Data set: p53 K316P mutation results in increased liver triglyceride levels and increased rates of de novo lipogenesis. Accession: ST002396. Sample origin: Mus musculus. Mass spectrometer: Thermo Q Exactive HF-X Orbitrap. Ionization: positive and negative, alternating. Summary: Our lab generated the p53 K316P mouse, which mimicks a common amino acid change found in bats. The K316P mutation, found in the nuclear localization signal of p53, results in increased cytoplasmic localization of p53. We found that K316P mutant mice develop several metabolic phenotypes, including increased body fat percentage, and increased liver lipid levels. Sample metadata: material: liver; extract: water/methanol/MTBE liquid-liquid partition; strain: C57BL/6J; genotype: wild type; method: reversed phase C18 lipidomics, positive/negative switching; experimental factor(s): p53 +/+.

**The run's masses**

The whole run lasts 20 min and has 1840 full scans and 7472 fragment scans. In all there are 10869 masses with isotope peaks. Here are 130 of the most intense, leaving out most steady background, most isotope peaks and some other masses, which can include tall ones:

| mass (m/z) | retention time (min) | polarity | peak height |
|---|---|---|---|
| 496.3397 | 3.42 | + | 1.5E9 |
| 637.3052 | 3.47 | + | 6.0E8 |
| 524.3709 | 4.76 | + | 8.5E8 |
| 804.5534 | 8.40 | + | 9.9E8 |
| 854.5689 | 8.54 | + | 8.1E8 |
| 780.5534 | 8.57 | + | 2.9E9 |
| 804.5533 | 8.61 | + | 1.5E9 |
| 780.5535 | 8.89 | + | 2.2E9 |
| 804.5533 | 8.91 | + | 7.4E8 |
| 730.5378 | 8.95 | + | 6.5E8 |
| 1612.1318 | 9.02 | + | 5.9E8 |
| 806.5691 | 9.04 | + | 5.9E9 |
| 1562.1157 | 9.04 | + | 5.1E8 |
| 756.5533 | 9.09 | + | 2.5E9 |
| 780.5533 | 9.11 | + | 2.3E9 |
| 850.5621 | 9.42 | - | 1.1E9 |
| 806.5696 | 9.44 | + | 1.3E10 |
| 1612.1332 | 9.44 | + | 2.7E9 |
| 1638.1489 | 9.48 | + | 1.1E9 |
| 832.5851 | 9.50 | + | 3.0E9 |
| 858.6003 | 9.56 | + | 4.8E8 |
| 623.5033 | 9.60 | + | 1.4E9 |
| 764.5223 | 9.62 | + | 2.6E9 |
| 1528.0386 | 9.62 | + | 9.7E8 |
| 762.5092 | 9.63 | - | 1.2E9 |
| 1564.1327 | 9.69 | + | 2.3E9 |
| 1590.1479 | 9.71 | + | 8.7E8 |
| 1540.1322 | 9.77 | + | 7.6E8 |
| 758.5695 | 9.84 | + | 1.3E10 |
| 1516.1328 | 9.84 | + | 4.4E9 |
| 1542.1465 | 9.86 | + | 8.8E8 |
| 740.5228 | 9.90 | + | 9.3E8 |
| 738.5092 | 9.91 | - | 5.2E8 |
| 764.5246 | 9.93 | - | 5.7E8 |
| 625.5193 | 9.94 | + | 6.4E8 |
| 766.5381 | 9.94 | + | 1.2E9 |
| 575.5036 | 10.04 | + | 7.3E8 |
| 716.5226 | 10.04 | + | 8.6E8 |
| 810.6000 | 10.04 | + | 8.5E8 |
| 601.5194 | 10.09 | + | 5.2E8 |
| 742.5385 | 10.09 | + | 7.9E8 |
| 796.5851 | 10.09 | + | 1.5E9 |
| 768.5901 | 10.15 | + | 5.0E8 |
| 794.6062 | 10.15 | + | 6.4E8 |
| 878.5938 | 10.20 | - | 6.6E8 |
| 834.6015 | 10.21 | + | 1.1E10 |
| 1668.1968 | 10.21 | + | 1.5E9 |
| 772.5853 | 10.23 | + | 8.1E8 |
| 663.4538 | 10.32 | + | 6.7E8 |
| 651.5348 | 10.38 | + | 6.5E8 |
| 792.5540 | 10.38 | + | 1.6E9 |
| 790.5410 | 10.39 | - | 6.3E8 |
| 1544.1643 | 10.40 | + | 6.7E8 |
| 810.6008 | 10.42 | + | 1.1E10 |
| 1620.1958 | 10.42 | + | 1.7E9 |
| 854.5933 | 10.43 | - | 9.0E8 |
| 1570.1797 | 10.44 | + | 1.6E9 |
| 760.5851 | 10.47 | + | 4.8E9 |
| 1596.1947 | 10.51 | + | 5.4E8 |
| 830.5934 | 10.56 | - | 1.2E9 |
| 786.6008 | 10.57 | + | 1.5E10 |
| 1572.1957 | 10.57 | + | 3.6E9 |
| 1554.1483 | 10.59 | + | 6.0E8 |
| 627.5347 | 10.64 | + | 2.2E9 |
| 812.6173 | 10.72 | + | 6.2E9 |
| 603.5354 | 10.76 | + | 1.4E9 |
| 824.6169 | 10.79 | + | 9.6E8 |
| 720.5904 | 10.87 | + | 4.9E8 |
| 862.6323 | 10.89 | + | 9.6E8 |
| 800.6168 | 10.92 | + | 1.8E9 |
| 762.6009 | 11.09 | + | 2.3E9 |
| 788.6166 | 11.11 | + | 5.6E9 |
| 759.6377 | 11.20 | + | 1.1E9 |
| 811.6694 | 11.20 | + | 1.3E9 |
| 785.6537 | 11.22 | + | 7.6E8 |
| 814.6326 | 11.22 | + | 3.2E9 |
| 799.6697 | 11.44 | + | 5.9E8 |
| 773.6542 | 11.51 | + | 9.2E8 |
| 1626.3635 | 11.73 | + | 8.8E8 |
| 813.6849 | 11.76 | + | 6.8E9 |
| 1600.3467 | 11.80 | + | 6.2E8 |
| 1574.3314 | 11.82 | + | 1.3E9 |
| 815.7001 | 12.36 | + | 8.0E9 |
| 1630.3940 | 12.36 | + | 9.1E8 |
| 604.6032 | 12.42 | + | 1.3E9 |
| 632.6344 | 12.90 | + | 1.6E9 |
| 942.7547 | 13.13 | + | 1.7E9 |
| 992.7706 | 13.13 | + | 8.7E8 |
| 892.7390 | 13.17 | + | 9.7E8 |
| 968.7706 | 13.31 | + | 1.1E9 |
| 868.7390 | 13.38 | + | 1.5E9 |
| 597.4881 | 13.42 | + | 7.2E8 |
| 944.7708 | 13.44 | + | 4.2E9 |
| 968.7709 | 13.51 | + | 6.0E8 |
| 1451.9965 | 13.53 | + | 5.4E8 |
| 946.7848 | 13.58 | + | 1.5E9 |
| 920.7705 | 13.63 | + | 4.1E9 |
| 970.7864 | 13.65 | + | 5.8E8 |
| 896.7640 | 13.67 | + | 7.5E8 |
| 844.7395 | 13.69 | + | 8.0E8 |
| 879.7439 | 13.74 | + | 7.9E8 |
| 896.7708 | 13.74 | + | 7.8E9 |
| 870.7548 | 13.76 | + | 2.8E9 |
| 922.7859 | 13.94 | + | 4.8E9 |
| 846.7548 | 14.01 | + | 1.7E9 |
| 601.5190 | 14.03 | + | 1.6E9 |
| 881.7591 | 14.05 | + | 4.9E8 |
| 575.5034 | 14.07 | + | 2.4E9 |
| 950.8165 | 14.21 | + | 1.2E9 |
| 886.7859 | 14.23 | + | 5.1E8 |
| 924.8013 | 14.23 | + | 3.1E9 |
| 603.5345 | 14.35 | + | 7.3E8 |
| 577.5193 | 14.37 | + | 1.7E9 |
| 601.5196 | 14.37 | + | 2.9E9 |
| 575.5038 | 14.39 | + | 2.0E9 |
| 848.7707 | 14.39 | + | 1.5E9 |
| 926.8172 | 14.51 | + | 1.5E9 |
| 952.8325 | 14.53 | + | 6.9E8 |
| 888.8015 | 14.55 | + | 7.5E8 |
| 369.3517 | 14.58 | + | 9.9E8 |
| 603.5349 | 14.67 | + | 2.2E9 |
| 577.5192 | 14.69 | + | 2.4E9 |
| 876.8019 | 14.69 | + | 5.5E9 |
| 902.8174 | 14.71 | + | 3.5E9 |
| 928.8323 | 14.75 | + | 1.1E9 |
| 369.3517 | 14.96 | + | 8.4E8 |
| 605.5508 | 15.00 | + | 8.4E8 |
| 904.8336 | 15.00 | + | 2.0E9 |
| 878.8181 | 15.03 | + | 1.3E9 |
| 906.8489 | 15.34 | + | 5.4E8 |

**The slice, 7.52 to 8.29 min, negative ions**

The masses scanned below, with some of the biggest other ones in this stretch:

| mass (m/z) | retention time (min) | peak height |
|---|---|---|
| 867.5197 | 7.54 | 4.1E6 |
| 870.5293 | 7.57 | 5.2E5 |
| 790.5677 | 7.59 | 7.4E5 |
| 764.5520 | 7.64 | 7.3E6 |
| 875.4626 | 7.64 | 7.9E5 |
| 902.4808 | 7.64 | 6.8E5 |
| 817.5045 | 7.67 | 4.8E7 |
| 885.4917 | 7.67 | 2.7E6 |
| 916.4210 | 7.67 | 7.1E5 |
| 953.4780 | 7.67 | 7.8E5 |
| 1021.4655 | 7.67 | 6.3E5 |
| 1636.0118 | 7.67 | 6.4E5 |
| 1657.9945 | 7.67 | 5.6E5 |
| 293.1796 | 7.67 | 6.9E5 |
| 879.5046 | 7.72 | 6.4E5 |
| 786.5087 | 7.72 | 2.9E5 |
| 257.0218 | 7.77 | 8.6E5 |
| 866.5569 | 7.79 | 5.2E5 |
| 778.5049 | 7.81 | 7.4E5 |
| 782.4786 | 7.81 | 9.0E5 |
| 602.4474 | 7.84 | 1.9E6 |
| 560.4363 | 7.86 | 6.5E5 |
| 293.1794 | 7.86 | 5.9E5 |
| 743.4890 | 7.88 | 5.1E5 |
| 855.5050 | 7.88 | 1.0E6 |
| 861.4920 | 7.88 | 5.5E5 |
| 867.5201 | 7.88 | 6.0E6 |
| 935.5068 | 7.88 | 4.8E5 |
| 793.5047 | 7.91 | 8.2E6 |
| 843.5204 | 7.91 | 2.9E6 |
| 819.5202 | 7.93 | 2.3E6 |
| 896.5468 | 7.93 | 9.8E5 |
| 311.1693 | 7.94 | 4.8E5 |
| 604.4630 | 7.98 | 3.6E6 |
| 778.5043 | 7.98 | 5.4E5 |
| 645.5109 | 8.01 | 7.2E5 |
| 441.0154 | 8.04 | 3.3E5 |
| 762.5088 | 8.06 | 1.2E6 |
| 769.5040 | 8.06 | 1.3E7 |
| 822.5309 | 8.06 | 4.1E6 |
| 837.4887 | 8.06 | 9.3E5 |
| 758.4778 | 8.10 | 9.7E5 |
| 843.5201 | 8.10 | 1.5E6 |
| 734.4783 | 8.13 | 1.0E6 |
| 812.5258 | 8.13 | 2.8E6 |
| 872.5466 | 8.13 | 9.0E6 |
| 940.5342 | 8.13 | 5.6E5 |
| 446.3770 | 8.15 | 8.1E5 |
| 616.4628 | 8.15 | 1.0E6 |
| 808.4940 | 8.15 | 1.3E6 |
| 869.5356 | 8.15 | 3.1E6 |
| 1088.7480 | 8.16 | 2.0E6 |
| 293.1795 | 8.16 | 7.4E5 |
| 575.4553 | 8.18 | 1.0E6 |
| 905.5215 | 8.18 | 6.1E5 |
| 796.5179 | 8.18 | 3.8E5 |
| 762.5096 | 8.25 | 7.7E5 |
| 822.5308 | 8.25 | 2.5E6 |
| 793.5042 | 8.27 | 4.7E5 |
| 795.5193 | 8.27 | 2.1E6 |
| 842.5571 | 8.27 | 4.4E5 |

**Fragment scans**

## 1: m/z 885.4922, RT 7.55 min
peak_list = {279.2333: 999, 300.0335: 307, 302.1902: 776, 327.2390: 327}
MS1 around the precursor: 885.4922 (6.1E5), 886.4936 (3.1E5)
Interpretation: Ion formula probably C47H75NaO12P-.
Peaks: 302.1902 C19H26O3-• | 279.2333 C18H31O2-

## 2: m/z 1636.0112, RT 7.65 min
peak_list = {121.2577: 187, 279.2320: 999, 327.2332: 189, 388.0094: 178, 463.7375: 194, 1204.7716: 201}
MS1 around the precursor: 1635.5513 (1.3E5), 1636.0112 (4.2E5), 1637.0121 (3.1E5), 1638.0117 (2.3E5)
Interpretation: The ion is C92H149O20P2-. Another ion of the same compound would help confirm this.

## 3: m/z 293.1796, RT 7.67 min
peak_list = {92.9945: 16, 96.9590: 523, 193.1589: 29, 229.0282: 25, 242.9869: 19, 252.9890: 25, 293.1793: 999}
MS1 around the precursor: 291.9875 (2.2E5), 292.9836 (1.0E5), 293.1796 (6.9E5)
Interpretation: Likely formula C14H30O4S ([M-H]-, ion C14H29O4S-).

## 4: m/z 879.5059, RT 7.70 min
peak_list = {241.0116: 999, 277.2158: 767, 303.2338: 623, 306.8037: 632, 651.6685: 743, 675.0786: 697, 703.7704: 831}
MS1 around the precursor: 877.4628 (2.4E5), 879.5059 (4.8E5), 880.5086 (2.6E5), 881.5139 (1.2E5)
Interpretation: Ion formula probably C47H76O13P-. A better scan would help confirm this. Some main peaks are unassigned, so the spectrum may be mixed.

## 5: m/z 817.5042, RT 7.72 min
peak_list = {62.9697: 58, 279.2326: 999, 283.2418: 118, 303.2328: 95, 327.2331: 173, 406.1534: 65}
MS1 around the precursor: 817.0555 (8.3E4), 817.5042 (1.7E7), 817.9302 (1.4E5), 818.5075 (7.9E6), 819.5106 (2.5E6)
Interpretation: The ion is C46H74O10P-.

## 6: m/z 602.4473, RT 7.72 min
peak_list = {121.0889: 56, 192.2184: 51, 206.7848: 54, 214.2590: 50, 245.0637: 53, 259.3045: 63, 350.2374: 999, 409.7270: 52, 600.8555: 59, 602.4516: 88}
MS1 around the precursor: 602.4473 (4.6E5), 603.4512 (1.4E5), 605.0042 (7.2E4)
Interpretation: Likely formula C33H65NO6S ([M-H]-, ion C33H64NO6S-). Class: Fatty Acyls. A better scan would help confirm this.
Peaks: 602.4516 precursor | 350.2374 C17H36NO4S-

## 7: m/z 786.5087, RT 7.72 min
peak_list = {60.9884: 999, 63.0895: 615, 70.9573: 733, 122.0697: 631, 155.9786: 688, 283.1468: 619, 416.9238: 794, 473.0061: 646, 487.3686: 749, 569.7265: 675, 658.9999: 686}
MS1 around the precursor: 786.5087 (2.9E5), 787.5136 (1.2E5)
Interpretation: Ion formula probably C45H73NO8P-. Another ion of the same compound would help confirm this. Some main peaks are unassigned, so the spectrum may be mixed.

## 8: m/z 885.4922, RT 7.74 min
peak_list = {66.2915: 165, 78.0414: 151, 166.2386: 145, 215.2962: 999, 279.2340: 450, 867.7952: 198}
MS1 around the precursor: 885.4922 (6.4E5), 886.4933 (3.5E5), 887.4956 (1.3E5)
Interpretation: Appears at about the same time as scan 5, and together they fit one molecule, C46H75O10P, as [M-H]- there and [M-H+HCOONa]- here. So this ion is probably C47H75NaO12P-.

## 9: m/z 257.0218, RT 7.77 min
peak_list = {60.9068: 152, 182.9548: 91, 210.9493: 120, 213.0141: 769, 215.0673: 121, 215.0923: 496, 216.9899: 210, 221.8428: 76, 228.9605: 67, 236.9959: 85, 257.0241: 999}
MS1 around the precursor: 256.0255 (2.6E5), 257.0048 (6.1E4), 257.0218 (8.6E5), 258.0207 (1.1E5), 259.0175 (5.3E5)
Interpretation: Probably not a sample metabolite as such: nickel adduct ion, NiC6H16N2O3Cl-. A better scan would help confirm this.

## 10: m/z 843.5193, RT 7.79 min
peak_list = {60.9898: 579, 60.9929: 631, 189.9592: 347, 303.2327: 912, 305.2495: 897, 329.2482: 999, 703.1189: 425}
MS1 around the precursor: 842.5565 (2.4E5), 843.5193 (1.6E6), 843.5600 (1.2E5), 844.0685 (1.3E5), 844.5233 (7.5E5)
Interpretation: The ion is C48H76O10P-.

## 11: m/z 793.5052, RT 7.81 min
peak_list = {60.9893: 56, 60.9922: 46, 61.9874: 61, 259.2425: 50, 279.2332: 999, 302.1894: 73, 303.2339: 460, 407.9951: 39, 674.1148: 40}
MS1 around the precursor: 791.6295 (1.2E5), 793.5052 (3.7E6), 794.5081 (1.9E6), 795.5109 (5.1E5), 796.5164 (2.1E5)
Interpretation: Likely formula C44H75O10P ([M-H]-, ion C44H74O10P-). Class: Glycerophospholipids. A better scan would help confirm this.
Peaks: 303.2339 C20H31O2- | 279.2332 C18H31O2-

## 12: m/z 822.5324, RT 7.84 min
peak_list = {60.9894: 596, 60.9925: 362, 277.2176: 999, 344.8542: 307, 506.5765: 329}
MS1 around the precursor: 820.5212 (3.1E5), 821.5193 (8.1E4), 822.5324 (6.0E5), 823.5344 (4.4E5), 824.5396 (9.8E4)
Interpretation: A weak lead: PC 36:6, C44H76NO8P, [M+HCOO]-. A better scan would help confirm this.
Peaks: 277.2176 C18H29O2- | 60.9925 CHO3-

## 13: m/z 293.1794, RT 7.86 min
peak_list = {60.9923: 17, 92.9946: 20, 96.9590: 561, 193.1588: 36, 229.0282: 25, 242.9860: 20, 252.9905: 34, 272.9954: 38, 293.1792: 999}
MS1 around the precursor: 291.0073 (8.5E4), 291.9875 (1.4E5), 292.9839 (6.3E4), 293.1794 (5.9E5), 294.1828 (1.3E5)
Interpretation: Likely formula C14H30O4S ([M-H]-, ion C14H29O4S-).

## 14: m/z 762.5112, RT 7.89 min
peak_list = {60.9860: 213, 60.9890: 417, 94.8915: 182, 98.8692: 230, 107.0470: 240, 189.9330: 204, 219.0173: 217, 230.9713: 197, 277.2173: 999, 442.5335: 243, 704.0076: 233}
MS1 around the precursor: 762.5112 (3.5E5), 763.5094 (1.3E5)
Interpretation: Ion formula probably C43H73NO8P-. A better scan would help confirm this.

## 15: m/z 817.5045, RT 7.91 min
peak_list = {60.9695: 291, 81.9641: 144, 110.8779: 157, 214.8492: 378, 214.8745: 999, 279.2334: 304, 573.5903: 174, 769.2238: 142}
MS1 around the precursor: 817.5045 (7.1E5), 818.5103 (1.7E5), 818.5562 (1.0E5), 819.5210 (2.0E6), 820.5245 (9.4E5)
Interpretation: Ion formula probably C46H74O10P-. A better scan would help confirm this. Some main peaks are unassigned, so the spectrum may be mixed.

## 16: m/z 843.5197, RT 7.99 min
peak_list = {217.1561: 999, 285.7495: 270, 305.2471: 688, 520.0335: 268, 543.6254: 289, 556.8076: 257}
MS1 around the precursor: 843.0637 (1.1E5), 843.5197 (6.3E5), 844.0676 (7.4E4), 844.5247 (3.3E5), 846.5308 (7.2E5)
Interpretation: Ion formula probably C48H76O10P-. A better scan would help confirm this. Some main peaks are unassigned, so the spectrum may be mixed.

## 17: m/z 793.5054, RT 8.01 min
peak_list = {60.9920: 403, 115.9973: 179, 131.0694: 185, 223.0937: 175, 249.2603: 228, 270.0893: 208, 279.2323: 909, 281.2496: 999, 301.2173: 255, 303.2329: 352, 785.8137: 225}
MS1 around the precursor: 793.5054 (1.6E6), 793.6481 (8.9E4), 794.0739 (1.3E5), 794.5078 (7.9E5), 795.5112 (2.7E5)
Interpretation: Ion formula probably C44H74O10P-.

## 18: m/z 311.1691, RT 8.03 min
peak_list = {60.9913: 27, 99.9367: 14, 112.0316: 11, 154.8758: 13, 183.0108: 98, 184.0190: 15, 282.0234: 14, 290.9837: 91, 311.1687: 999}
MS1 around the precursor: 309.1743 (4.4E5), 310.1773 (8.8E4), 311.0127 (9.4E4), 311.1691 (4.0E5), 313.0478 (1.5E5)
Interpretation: Likely formula C17H28O3S ([M-H]-, ion C17H27O3S-).

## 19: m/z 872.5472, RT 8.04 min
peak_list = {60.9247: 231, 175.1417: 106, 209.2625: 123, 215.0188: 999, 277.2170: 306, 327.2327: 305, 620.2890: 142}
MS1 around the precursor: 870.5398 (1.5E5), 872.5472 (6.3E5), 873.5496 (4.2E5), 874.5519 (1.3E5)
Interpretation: Ion formula probably C49H79NO10P-. A better scan would help confirm this.

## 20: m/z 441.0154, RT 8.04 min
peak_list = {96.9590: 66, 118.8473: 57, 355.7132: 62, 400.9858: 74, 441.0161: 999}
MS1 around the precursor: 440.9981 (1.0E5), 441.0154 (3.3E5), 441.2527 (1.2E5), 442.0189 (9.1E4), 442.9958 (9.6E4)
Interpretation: Reads as inorganic or metal-containing ion.

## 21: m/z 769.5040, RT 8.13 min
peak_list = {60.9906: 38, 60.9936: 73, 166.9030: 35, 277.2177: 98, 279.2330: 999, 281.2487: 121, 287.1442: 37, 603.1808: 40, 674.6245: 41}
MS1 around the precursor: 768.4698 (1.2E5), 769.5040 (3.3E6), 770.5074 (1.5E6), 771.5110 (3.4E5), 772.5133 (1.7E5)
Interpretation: Likely formula C42H75O10P ([M-H]-, ion C42H74O10P-). Class: Glycerophospholipids.
Peaks: 281.2487 C18H33O2- | 279.2330 C18H31O2- | 277.2177 C18H29O2- | 60.9936 CHO3-

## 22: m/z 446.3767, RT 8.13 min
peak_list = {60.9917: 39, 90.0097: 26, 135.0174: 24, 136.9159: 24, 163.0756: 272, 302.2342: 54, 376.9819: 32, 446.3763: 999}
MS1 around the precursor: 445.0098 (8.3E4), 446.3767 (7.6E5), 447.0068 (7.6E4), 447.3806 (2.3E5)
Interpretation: Formula candidates: C27H48N3O2-, score 0.10. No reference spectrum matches.

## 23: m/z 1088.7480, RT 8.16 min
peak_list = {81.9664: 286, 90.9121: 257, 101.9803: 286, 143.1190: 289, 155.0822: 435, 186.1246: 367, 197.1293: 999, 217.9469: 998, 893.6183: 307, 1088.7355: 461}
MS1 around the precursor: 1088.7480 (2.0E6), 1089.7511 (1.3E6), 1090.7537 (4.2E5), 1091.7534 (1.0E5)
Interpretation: Ion formula probably C55H98N11O11-. A better scan would help confirm this.
Candidates for C55H99N11O11 [M-H]-, with the chance of each: 0.10 CCC1NC(=O)CN(C)C(=O)C(C(C)C)N(C)C(=O)C(CC(C)C)N(C)C(=O)C(CC(C)C)N(C)C(=O)C(C)NC(=O)C(C)NC(=O)C(CC(C)C)N(C)C(=O)C(C(C)C)NC(=O)C(CC(C)C)N(C)C(=O)CN(C)C1=O | 0.90 not listed
Peaks: 186.1246 C8H16N3O2- | 143.1190 C7H15N2O-

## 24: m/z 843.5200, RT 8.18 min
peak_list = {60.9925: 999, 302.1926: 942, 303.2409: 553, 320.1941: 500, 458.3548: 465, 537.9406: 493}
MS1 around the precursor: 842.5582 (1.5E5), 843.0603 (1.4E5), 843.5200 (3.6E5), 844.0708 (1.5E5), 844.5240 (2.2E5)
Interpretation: Ion formula probably C48H76O10P-. A better scan would help confirm this. Some main peaks are unassigned, so the spectrum may be mixed.

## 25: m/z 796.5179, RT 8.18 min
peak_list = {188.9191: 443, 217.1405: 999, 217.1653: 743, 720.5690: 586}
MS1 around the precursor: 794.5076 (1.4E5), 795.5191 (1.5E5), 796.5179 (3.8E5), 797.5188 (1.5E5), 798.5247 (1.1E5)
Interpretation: Ion formula probably C44H76O10P-. The selected precursor is its M+1 isotope peak.

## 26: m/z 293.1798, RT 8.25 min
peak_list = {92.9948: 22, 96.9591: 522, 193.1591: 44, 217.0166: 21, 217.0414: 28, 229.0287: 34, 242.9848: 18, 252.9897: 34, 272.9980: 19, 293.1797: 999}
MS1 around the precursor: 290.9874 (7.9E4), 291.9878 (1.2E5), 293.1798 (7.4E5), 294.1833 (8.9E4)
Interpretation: Likely formula C14H30O4S ([M-H]-, ion C14H29O4S-).

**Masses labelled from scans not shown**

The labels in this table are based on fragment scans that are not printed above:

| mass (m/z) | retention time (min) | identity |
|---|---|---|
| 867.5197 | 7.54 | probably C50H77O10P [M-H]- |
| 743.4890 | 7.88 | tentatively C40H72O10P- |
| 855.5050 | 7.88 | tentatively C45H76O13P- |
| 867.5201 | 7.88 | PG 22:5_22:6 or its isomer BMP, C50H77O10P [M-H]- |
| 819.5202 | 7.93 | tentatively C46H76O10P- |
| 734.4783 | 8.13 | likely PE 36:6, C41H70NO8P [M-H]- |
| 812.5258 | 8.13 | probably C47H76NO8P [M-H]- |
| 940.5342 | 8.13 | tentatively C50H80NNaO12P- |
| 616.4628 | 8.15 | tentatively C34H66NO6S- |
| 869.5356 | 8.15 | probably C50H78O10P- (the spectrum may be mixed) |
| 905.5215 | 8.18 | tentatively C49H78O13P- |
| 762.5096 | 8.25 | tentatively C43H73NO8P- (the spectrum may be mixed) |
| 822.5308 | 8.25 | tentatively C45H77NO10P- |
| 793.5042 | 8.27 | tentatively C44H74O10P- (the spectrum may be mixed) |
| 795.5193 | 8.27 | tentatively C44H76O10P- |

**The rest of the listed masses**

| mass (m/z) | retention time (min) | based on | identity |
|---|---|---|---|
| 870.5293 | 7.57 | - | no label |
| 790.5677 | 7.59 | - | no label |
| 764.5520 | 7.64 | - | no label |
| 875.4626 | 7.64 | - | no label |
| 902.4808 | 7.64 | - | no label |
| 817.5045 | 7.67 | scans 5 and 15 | probably C46H74O10P-, which with 885.4917, 1636.0118 and 1657.9945 fits [M-H]- of C46H75O10P |
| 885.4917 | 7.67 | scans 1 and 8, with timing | probably [M-H+HCOONa]- of the molecule that gives 817.5045 (C46H75O10P) |
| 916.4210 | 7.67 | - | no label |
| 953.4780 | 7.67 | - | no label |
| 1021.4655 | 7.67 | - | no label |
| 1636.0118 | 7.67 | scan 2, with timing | probably [2M-H]- of the molecule that gives 817.5045 (C46H75O10P) |
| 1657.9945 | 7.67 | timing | probably [2M+Na-2H]- of the molecule that gives 817.5045 (C46H75O10P) |
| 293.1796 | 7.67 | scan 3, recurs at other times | probably C14H30O4S [M-H]- (perhaps background, or a peak's tail) |
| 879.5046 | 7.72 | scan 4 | tentatively C47H76O13P- (the spectrum may be mixed) |
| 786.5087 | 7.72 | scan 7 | tentatively C45H73NO8P- (the spectrum may be mixed) |
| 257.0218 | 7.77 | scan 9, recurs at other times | probably a nickel adduct ion (perhaps background, or a peak's tail) |
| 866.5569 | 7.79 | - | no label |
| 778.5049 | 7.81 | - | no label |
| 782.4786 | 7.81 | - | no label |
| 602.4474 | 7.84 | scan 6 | probably C33H65NO6S [M-H]- |
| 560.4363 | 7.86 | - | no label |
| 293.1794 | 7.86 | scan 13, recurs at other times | probably C14H30O4S [M-H]- (perhaps background, or a peak's tail) |
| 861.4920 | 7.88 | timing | probably [M-H+HCOONa]- of the molecule that gives 793.5047 (C44H75O10P) |
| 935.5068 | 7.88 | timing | probably [M-H+HCOONa]- of the molecule that gives 867.5201 (PG 22:5_22:6 or its isomer BMP) |
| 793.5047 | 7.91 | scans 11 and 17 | probably C44H75O10P [M-H]- |
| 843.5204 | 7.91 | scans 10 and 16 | probably C48H76O10P- |
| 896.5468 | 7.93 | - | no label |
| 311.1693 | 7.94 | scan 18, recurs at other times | probably C17H28O3S [M-H]- (perhaps background, or a peak's tail) |
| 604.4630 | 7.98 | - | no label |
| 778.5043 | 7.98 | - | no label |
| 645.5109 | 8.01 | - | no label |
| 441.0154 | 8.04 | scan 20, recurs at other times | probably an inorganic or metal-containing ion (perhaps background, or a peak's tail) |
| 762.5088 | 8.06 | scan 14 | tentatively C43H73NO8P- |
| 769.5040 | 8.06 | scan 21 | probably C42H75O10P [M-H]- |
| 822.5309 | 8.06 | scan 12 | tentatively PC 36:6, C44H76NO8P [M+HCOO]- |
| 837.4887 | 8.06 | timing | probably [M-H+HCOONa]- of the molecule that gives 769.5040 (C42H75O10P) |
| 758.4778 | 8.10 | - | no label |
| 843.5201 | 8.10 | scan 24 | tentatively C48H76O10P- (the spectrum may be mixed) |
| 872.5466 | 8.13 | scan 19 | tentatively C49H79NO10P- |
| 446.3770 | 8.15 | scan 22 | no label |
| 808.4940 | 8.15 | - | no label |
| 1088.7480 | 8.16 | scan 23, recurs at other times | tentatively C55H98N11O11- (perhaps background, or a peak's tail) |
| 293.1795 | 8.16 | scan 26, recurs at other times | probably C14H30O4S [M-H]- (perhaps background, or a peak's tail) |
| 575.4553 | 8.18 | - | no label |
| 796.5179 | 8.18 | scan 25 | perhaps an isotope peak of C44H76O10P- |
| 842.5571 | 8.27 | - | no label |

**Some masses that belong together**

- At 7.67 min, 4 masses probably come from one molecule, C46H75O10P: 817.5045 [M-H]-, 885.4917 [M-H+HCOONa]-, 1636.0118 [2M-H]- and 1657.9945 [2M+Na-2H]-.
- At 7.88 min, 2 masses probably come from one molecule, PG 22:5_22:6 or its isomer BMP (C50H77O10P): 867.5201 [M-H]- and 935.5068 [M-H+HCOONa]-.
- At 7.91 min, 2 masses probably come from one molecule, C44H75O10P: 793.5047 [M-H]- and 861.4920 [M-H+HCOONa]-.
- At 8.06 min, 2 masses probably come from one molecule, C42H75O10P: 769.5040 [M-H]- and 837.4887 [M-H+HCOONa]-.